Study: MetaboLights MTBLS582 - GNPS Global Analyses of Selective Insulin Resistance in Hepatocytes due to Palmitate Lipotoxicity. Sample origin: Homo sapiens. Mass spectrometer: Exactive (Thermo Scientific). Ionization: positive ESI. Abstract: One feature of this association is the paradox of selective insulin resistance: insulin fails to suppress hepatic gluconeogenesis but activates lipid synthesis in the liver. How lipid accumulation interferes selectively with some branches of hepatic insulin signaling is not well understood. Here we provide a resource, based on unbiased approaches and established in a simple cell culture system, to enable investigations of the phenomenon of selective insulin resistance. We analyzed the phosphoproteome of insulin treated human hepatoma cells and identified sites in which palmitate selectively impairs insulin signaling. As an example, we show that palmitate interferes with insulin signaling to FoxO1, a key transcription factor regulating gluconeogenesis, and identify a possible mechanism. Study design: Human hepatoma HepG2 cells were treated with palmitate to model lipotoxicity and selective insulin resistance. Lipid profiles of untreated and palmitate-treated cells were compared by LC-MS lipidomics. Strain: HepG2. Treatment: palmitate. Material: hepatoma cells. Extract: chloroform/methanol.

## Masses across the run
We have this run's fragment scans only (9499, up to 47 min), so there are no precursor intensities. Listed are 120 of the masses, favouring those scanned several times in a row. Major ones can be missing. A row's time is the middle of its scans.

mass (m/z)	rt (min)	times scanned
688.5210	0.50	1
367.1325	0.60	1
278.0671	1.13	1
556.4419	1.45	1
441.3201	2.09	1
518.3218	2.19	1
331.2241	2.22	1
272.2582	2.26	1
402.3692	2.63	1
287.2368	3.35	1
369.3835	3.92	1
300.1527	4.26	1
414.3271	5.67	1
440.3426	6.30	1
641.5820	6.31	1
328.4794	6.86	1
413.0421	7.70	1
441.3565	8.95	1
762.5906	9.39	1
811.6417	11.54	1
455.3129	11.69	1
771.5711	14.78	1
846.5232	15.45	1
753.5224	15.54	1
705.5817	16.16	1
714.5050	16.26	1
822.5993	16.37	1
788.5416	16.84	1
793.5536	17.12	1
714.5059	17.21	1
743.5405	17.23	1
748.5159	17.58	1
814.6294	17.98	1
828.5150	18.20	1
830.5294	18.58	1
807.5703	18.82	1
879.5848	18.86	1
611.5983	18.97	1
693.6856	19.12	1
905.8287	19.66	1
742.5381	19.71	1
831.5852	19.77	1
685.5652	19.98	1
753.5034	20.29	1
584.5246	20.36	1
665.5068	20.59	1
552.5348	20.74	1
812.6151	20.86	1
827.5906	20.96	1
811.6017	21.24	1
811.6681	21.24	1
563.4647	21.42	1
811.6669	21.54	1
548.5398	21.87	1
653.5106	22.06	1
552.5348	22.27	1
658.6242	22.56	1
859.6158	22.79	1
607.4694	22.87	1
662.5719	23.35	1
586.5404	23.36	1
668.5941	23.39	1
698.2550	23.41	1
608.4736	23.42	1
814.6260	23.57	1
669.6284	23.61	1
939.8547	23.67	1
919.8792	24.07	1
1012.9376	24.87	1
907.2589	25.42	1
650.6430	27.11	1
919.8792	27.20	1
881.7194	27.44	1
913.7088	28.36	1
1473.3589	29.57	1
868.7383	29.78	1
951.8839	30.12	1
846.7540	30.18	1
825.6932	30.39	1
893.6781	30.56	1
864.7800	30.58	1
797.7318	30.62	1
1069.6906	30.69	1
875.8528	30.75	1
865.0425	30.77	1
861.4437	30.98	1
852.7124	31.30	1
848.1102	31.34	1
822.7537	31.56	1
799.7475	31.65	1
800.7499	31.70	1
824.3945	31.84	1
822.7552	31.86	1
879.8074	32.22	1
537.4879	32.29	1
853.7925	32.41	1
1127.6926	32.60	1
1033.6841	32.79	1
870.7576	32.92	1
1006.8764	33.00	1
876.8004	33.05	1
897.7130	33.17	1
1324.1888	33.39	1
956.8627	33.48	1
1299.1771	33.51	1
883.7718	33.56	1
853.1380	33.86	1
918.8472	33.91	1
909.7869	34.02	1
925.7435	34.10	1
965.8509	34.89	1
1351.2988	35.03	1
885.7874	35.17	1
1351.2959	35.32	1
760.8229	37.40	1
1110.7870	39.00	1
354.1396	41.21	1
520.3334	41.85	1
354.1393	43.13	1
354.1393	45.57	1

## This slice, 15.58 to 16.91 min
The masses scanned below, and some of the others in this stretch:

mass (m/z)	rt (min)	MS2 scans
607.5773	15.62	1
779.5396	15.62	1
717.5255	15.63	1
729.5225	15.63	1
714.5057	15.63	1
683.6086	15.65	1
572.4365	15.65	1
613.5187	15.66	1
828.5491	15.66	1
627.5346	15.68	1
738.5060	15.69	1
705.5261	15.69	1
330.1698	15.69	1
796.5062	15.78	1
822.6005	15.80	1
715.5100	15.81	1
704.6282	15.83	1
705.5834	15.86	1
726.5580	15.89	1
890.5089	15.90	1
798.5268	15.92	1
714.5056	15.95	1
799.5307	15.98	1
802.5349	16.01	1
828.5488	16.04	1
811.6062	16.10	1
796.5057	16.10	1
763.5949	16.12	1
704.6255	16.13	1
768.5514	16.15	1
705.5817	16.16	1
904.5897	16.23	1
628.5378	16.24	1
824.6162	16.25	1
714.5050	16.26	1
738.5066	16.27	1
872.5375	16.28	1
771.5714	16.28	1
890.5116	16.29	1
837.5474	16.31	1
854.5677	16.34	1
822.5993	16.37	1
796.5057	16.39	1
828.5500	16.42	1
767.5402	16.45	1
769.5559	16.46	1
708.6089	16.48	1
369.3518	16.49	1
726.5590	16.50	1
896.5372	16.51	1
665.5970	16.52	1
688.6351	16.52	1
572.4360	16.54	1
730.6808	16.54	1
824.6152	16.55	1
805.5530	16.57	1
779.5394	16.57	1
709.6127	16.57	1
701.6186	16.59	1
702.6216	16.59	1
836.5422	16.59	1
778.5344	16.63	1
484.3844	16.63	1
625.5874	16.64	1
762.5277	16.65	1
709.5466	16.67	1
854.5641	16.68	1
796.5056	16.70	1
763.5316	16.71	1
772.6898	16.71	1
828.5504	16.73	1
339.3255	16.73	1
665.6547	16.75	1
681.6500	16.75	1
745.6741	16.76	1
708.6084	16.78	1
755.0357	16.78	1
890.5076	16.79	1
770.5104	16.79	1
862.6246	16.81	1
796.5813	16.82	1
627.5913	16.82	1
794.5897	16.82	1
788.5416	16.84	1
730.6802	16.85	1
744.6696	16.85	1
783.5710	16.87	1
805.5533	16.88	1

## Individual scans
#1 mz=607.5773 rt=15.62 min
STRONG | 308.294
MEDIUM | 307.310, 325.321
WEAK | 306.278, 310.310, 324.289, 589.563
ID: Likely formula C38H74N2O3 ([M+H]+, ion C38H75N2O3+).

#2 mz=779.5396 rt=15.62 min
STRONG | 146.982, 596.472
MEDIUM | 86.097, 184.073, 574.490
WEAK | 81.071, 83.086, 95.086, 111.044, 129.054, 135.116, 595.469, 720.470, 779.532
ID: Tentatively the lipid PC 34:3 (C42H78NO8P, [M+Na]+). The selected precursor is its M+1 isotope peak.

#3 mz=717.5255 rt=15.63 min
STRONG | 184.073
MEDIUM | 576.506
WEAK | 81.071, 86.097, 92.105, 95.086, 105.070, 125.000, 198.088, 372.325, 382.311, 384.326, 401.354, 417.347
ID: Best ion formula, uncertain: C39H75NO8P+. The selected precursor is its M+1 isotope peak.

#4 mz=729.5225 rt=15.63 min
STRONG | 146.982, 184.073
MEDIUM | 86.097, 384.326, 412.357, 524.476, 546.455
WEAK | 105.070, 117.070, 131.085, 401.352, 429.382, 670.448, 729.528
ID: Low-mass fragments fit 105.070 C8H9+, 86.097 C5H12N+.

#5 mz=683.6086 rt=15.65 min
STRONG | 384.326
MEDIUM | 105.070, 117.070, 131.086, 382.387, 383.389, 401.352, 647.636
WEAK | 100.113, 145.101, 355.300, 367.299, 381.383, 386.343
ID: Mass differences fit HCl to 647.636. Low-mass fragments fit 131.086 C10H11+, 117.070 C9H9+, 105.070 C8H9+, 100.113 C6H14N+.

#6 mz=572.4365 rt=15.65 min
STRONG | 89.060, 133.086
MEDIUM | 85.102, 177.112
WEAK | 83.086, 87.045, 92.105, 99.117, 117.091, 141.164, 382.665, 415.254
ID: [M+NH4]+ of C28H58O10; a weak lead is CCCCCCCCCCOCCOCCOCCOCCOCCOCCOCCOCCOCCO or something close to it. Likely class: Organooxygen compounds.
Peaks: 177.112 C8H17O4+ | 141.164 C10H21+ | 133.086 C6H13O3+ | 117.091 C6H13O2+ | 89.060 C4H9O2+ | 87.045 C4H7O2+ | 85.102 C6H13+ | 83.086 C6H11+
Possible structures for C28H58O10 [M+NH4]+ (probability): 0.32 CCCCCCCCCCOCCOCCOCCOCCOCCOCCOCCOCCOCCO | 0.04 CC(C)CCCCCCCOCCOCCOCCOCCOCCOCCOCCOCCOCCO | 0.64 none of these

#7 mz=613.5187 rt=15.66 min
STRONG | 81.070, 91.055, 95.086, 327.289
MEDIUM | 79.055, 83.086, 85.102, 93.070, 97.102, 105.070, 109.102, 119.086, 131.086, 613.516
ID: Ion formula C40H69O4+; adduct and structure open. Likely class: Glycerolipids.
Peaks: 613.516 C40H69O4+ (precursor) | 131.086 C10H11+ | 119.086 C9H11+ | 109.102 C8H13+ | 105.070 C8H9+ | 97.102 C7H13+ | 95.086 C7H11+ | 93.070 C7H9+ | 91.055 C7H7+ | 85.102 C6H13+ | 83.086 C6H11+ | 81.070 C6H9+ | 79.055 C6H7+

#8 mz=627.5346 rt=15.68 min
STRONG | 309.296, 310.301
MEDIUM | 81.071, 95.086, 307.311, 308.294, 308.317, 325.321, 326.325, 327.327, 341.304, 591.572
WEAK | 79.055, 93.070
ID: Best ion formula, uncertain: C41H71O4+. The call may need more than this one scan. Much of the strong signal is not assigned to this ion.

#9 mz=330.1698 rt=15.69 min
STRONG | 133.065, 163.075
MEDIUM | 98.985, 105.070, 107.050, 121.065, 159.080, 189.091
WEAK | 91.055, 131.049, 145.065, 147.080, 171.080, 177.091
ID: [M+NH4]+ of C19H20O4; a weak lead is c1cc(OCC2CO2)ccc1Cc1ccc(OCC2CO2)cc1 or something close to it. Likely class: Benzene and substituted derivatives.
Peaks: 189.091 C12H13O2+ (loss of C7H11NO2) | 177.091 C11H13O2+ (loss of C8H11NO2) | 171.080 C12H11O+ (loss of C7H13NO3) | 163.075 C10H11O2+ (loss of C9H13NO2) | 159.080 C11H11O+ (loss of C8H13NO3) | 147.080 C10H11O+ (loss of C9H13NO3) | 145.065 C10H9O+ (loss of C9H15NO3) | 133.065 C9H9O+ (loss of C10H15NO3) | 131.049 C9H7O+ (loss of C10H17NO3) | 121.065 C8H9O+ | 107.050 C7H7O+ | 105.070 C8H9+ | 91.055 C7H7+
Possible structures for C19H20O4 [M+NH4]+ (probability): 0.15 c1cc(OCC2CO2)ccc1Cc1ccc(OCC2CO2)cc1 | 0.12 c1ccc(OCC2CO2)c(Cc2ccccc2OCC2CO2)c1 | 0.07 c1ccc(OCC2CO2)c(Cc2ccc(OCC3CO3)cc2)c1 | 0.66 none of these

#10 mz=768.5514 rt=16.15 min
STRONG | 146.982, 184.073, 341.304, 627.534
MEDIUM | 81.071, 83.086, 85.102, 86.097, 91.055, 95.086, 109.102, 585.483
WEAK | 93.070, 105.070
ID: Best ion formula, uncertain: C43H79NO8P+. Likely class: Glycerophospholipids.
Peaks: 184.073 C5H15NO4P+ | 109.102 C8H13+ | 105.070 C8H9+ | 95.086 C7H11+ | 93.070 C7H9+ | 91.055 C7H7+ | 86.097 C5H12N+ | 85.102 C6H13+ | 83.086 C6H11+ | 81.071 C6H9+

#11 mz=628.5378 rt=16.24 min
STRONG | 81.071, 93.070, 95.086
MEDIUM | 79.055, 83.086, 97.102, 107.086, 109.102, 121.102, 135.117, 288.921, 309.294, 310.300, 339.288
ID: Low-mass fragments fit 135.117 C10H15+, 121.102 C9H13+, 109.102 C8H13+, 107.086 C8H11+, 97.102 C7H13+, 95.086 C7H11+, 93.070 C7H9+, 83.086 C6H11+, 81.071 C6H9+, 79.055 C6H7+.

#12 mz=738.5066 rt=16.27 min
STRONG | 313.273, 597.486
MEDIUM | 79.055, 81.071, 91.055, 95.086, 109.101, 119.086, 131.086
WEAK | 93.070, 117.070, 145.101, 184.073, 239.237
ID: Ion formula C41H73NO8P+; adduct and structure open. Likely class: Glycerophospholipids.
Peaks: 239.237 C16H31O+ | 184.073 C5H15NO4P+ | 145.101 C11H13+ | 131.086 C10H11+ | 119.086 C9H11+ | 117.070 C9H9+ | 109.101 C8H13+ | 95.086 C7H11+ | 93.070 C7H9+ | 91.055 C7H7+ | 81.071 C6H9+ | 79.055 C6H7+

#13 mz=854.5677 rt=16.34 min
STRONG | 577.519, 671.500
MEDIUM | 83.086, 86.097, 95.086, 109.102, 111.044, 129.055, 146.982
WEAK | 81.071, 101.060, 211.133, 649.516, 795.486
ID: Likely formula C48H82NO8P ([M+Na]+, ion C48H82NNaO8P+). Likely class: Glycerophospholipids. This scan alone may not settle the call.
Peaks: 671.500 C36H73NaO7P+ (loss of C12H9NO) | 577.519 C35H70NaO4+ | 211.133 C12H19O3+ | 146.982 C2H5NaO4P+ | 129.055 C6H9O3+ | 111.044 C6H7O2+ | 109.102 C8H13+ | 101.060 C5H9O2+ | 95.086 C7H11+ | 86.097 C5H12N+ | 83.086 C6H11+ | 81.071 C6H9+

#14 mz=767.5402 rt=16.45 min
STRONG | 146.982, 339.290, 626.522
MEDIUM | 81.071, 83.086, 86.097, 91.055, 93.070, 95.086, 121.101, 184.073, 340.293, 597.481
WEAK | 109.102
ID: Mass differences fit C2H8NO4P to 626.522. Low-mass fragments fit 121.101 C9H13+, 109.102 C8H13+, 95.086 C7H11+, 93.070 C7H9+, 91.055 C7H7+, 86.097 C5H12N+, 83.086 C6H11+, 81.071 C6H9+.

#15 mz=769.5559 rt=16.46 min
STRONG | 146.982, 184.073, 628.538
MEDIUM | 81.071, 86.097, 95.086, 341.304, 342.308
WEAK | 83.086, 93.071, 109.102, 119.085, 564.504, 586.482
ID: Best ion formula, uncertain: C43H79NO8P+. The selected precursor is its M+1 isotope peak.

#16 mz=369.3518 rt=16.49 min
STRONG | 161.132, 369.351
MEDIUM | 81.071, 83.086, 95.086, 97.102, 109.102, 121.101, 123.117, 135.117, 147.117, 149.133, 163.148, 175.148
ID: [M+H-2H2O]+ of C27H48O2; a weak lead is 5-beta-cholestan-3-beta,6-beta-diol, CC(C)CCCC(C)C1CCC2C3CC(O)C4CC(O)CCC4(C)C3CCC12C or something close to it. Likely class: Steroids and steroid derivatives.
Peaks: 369.351 C27H45+ (precursor) | 175.148 C13H19+ (loss of C14H26) | 163.148 C12H19+ | 161.132 C12H17+ | 149.133 C11H17+ | 147.117 C11H15+ | 135.117 C10H15+ | 123.117 C9H15+ | 121.101 C9H13+ | 109.102 C8H13+ | 97.102 C7H13+ | 95.086 C7H11+ | 83.086 C6H11+ | 81.071 C6H9+

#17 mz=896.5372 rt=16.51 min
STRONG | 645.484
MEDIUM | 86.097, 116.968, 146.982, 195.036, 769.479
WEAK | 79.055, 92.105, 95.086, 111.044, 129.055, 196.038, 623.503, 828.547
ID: Low-mass fragments fit 111.044 C6H7O2+, 86.097 C5H12N+.

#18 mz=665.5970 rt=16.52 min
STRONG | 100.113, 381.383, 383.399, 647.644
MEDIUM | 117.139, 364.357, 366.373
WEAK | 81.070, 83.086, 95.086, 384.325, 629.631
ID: Low-mass fragments fit 117.139 C6H17N2+, 100.113 C6H14N+.

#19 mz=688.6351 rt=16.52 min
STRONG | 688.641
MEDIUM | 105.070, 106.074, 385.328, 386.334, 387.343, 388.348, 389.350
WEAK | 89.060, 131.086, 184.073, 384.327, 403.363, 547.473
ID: Low-mass fragments fit 131.086 C10H11+, 105.070 C8H9+, 89.060 C4H9O2+.

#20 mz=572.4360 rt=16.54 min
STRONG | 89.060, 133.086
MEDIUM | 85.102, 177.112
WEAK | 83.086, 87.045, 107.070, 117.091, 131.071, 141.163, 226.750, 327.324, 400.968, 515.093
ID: [M+NH4]+ of C28H58O10; a weak lead is CCCCCCCCCCOCCOCCOCCOCCOCCOCCOCCOCCOCCO or something close to it. Likely class: Organooxygen compounds.
Peaks: 177.112 C8H17O4+ | 133.086 C6H13O3+ | 117.091 C6H13O2+ | 89.060 C4H9O2+ | 85.102 C6H13+ | 83.086 C6H11+
Possible structures for C28H58O10 [M+NH4]+ (probability): 0.32 CCCCCCCCCCOCCOCCOCCOCCOCCOCCOCCOCCOCCO | 0.04 CC(C)CCCCCCCOCCOCCOCCOCCOCCOCCOCCOCCOCCO | 0.64 none of these

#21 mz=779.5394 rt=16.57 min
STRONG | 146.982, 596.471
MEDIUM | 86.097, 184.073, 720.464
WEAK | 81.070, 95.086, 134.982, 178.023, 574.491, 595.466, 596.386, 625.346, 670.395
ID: Tentatively the lipid PC 34:3 (C42H78NO8P, [M+Na]+). The selected precursor is its M+1 isotope peak.

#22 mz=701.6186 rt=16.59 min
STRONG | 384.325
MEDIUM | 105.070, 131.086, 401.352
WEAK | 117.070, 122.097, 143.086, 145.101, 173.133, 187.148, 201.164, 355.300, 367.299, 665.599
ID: Best ion formula, uncertain: C44H81N2O4+. Likely class: Fatty Acyls.
Peaks: 665.599 C44H77N2O2+ (loss of 2 H2O) | 355.300 C25H39O+ | 145.101 C11H13+ | 131.086 C10H11+ | 117.070 C9H9+ | 105.070 C8H9+
Possible structures for C44H80N2O4 [M+H]+ (probability): 0.42 CCCCCCC(O)CCCCCCCCCCC(=O)NCc1cccc(CNC(=O)CCCCCCCCCCC(O)CCCCCC)c1 | 0.58 none of these

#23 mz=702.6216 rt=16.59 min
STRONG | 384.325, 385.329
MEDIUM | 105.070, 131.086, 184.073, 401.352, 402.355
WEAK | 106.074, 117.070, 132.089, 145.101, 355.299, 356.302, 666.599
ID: Low-mass fragments fit 131.086 C10H11+, 117.070 C9H9+, 105.070 C8H9+.

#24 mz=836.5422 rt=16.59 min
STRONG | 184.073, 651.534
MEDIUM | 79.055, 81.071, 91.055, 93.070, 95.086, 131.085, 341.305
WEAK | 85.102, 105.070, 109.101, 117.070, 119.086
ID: Ion formula C46H79NO10P+; adduct and structure open. Likely class: Glycerophospholipids.
Peaks: 184.073 C5H15NO4P+ | 131.085 C10H11+ | 119.086 C9H11+ | 117.070 C9H9+ | 109.101 C8H13+ | 105.070 C8H9+ | 95.086 C7H11+ | 93.070 C7H9+ | 91.055 C7H7+ | 85.102 C6H13+ | 81.071 C6H9+ | 79.055 C6H7+

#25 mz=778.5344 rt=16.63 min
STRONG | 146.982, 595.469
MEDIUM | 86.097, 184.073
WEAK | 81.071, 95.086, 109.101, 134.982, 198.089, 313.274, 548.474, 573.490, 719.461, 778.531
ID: Best ion formula, uncertain: C42H78NNaO8P+.
Peaks: 778.531 C42H78NNaO8P+ (precursor) | 573.490 C37H65O4+ | 313.274 C19H37O3+ | 146.982 C2H5NaO4P+ | 134.982 CH5NaO4P+ | 86.097 C5H12N+ | 81.071 C6H9+

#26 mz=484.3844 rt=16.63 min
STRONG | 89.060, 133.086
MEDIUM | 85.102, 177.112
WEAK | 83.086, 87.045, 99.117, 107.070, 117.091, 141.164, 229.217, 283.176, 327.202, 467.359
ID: [M+NH4]+ of C24H50O8; a weak lead is CCCCCCCCCCOCCOCCOCCOCCOCCOCCOCCO or something close to it. Likely class: Organooxygen compounds.
Peaks: 467.359 C24H51O8+ (loss of NH3) | 327.202 C14H31O8+ (loss of C10H23N) | 141.164 C10H21+ | 133.086 C6H13O3+ | 107.070 C4H11O3+ | 99.117 C7H15+ | 89.060 C4H9O2+ | 85.102 C6H13+ | 83.086 C6H11+

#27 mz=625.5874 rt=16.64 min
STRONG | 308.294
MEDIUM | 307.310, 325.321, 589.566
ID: Ion formula C38H77N2O4+; adduct and structure open.

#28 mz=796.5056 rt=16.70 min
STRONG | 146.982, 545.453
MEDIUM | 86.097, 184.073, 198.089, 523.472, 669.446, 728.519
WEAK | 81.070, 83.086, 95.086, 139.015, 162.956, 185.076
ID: Low-mass fragments fit 95.086 C7H11+, 86.097 C5H12N+.

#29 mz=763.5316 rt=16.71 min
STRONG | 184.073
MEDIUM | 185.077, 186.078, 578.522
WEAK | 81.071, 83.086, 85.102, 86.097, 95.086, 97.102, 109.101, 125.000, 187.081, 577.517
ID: Low-mass fragments fit 95.086 C7H11+, 86.097 C5H12N+, 83.086 C6H11+, 81.071 C6H9+.

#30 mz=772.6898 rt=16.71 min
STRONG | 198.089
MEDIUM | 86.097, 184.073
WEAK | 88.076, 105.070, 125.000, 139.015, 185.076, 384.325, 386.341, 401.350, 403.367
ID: Low-mass fragments fit 88.076 C4H10NO+, 86.097 C5H12N+.

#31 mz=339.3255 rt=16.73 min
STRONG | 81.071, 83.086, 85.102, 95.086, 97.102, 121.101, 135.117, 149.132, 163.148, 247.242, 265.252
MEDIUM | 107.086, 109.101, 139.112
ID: Ion formula C22H43O2+; adduct and structure open. Likely class: Fatty Acyls.
Peaks: 163.148 C12H19+ | 149.132 C11H17+ | 139.112 C9H15O+ | 135.117 C10H15+ | 121.101 C9H13+ | 109.101 C8H13+ | 107.086 C8H11+ | 97.102 C7H13+ | 95.086 C7H11+ | 85.102 C6H13+ | 83.086 C6H11+ | 81.071 C6H9+

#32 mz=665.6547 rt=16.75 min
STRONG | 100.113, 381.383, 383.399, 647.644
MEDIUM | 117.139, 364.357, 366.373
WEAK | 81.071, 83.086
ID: Likely formula C42H84N2O3 ([M+H]+, ion C42H85N2O3+).

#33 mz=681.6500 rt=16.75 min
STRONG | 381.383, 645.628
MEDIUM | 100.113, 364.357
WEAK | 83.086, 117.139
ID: Ion formula C42H85N2O4+; adduct and structure open.

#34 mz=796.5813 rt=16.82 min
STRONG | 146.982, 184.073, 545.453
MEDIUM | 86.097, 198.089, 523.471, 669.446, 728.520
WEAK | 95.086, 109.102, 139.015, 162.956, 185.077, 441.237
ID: Ion formula C45H83NO8P+; adduct and structure open.

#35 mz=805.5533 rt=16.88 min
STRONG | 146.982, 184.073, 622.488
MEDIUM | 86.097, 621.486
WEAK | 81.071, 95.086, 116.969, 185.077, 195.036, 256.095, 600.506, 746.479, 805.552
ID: Low-mass fragments fit 86.097 C5H12N+, 81.071 C6H9+.

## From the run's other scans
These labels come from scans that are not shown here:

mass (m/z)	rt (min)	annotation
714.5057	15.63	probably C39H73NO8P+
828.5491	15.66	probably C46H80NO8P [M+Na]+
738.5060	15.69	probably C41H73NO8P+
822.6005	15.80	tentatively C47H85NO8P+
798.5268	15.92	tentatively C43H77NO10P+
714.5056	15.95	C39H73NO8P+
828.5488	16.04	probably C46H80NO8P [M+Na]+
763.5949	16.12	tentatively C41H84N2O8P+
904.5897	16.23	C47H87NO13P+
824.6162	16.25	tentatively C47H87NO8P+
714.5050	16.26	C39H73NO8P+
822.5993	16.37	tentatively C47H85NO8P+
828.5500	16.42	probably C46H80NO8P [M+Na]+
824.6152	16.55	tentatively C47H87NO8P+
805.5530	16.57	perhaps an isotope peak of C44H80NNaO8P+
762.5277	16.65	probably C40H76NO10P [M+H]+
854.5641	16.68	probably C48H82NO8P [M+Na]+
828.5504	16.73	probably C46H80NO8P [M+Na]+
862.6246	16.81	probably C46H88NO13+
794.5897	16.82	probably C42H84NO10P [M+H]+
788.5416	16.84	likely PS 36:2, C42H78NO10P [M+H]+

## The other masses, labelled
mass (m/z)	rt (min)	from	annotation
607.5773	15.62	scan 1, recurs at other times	probably C38H74N2O3 [M+H]+ (perhaps background, or a peak's tail)
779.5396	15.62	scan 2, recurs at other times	perhaps an isotope peak of C42H78NNaO8P+ (perhaps background, or a peak's tail)
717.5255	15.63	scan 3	perhaps an isotope peak of C39H75NO8P+
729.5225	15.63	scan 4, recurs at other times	unknown (perhaps background, or a peak's tail)
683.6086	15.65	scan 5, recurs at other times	unknown (perhaps background, or a peak's tail)
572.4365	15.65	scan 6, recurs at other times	tentatively CCCCCCCCCCOCCOCCOCCOCCOCCOCCOCCOCCOCCO or an isomer, C28H58O10 [M+NH4]+, usually a lab contaminant (perhaps background, or a peak's tail)
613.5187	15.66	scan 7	C40H69O4+
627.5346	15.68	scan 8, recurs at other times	tentatively C41H71O4+ (the spectrum may be mixed) (perhaps background, or a peak's tail)
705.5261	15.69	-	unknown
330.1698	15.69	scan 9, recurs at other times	tentatively c1cc(OCC2CO2)ccc1Cc1ccc(OCC2CO2)cc1 or an isomer, C19H20O4 [M+NH4]+, usually a lab contaminant (perhaps background, or a peak's tail)
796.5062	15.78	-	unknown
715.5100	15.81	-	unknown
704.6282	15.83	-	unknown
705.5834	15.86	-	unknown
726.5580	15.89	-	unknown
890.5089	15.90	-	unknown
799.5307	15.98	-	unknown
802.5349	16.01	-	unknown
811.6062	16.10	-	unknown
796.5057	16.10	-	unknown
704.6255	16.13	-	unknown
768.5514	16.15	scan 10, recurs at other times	tentatively C43H79NO8P+ (perhaps background, or a peak's tail)
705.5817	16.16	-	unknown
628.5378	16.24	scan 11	unknown
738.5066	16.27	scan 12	C41H73NO8P+
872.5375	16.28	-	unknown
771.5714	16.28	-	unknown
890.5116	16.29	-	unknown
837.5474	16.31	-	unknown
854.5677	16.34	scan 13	probably C48H82NO8P [M+Na]+
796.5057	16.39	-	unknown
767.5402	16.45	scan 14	unknown
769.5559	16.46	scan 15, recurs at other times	perhaps an isotope peak of C43H79NO8P+ (perhaps background, or a peak's tail)
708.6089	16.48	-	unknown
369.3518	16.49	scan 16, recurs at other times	tentatively 5-beta-cholestan-3-beta,6-beta-diol or an isomer, C27H48O2 [M+H-2H2O]+ (perhaps background, or a peak's tail)
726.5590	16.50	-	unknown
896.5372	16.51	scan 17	unknown
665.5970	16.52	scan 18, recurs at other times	unknown (perhaps background, or a peak's tail)
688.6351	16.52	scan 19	unknown
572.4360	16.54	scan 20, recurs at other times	tentatively CCCCCCCCCCOCCOCCOCCOCCOCCOCCOCCOCCOCCO or an isomer, C28H58O10 [M+NH4]+, usually a lab contaminant (perhaps background, or a peak's tail)
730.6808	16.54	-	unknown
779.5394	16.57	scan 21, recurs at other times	perhaps an isotope peak of C42H78NNaO8P+ (perhaps background, or a peak's tail)
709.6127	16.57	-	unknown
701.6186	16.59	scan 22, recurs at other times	tentatively C44H81N2O4+ (perhaps background, or a peak's tail)
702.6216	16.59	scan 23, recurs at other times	unknown (perhaps background, or a peak's tail)
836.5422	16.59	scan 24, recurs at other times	C46H79NO10P+ (perhaps background, or a peak's tail)
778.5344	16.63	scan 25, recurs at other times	tentatively C42H78NNaO8P+ (perhaps background, or a peak's tail)
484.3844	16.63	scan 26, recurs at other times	tentatively CCCCCCCCCCOCCOCCOCCOCCOCCOCCOCCO or an isomer, C24H50O8 [M+NH4]+, usually a lab contaminant (perhaps background, or a peak's tail)
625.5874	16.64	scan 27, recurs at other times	probably C38H77N2O4+ (perhaps background, or a peak's tail)
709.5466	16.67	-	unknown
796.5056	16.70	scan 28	unknown
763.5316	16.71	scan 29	unknown
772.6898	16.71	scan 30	unknown
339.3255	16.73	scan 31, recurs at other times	C22H43O2+ (perhaps background, or a peak's tail)
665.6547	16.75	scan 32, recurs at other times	probably C42H84N2O3 [M+H]+ (perhaps background, or a peak's tail)
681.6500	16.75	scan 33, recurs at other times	probably C42H85N2O4+ (perhaps background, or a peak's tail)
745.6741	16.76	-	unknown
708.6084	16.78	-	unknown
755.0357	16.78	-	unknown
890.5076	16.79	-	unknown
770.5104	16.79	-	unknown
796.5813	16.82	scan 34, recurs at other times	probably C45H83NO8P+ (perhaps background, or a peak's tail)
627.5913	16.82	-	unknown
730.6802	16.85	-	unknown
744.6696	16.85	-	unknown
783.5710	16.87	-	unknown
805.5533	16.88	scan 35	unknown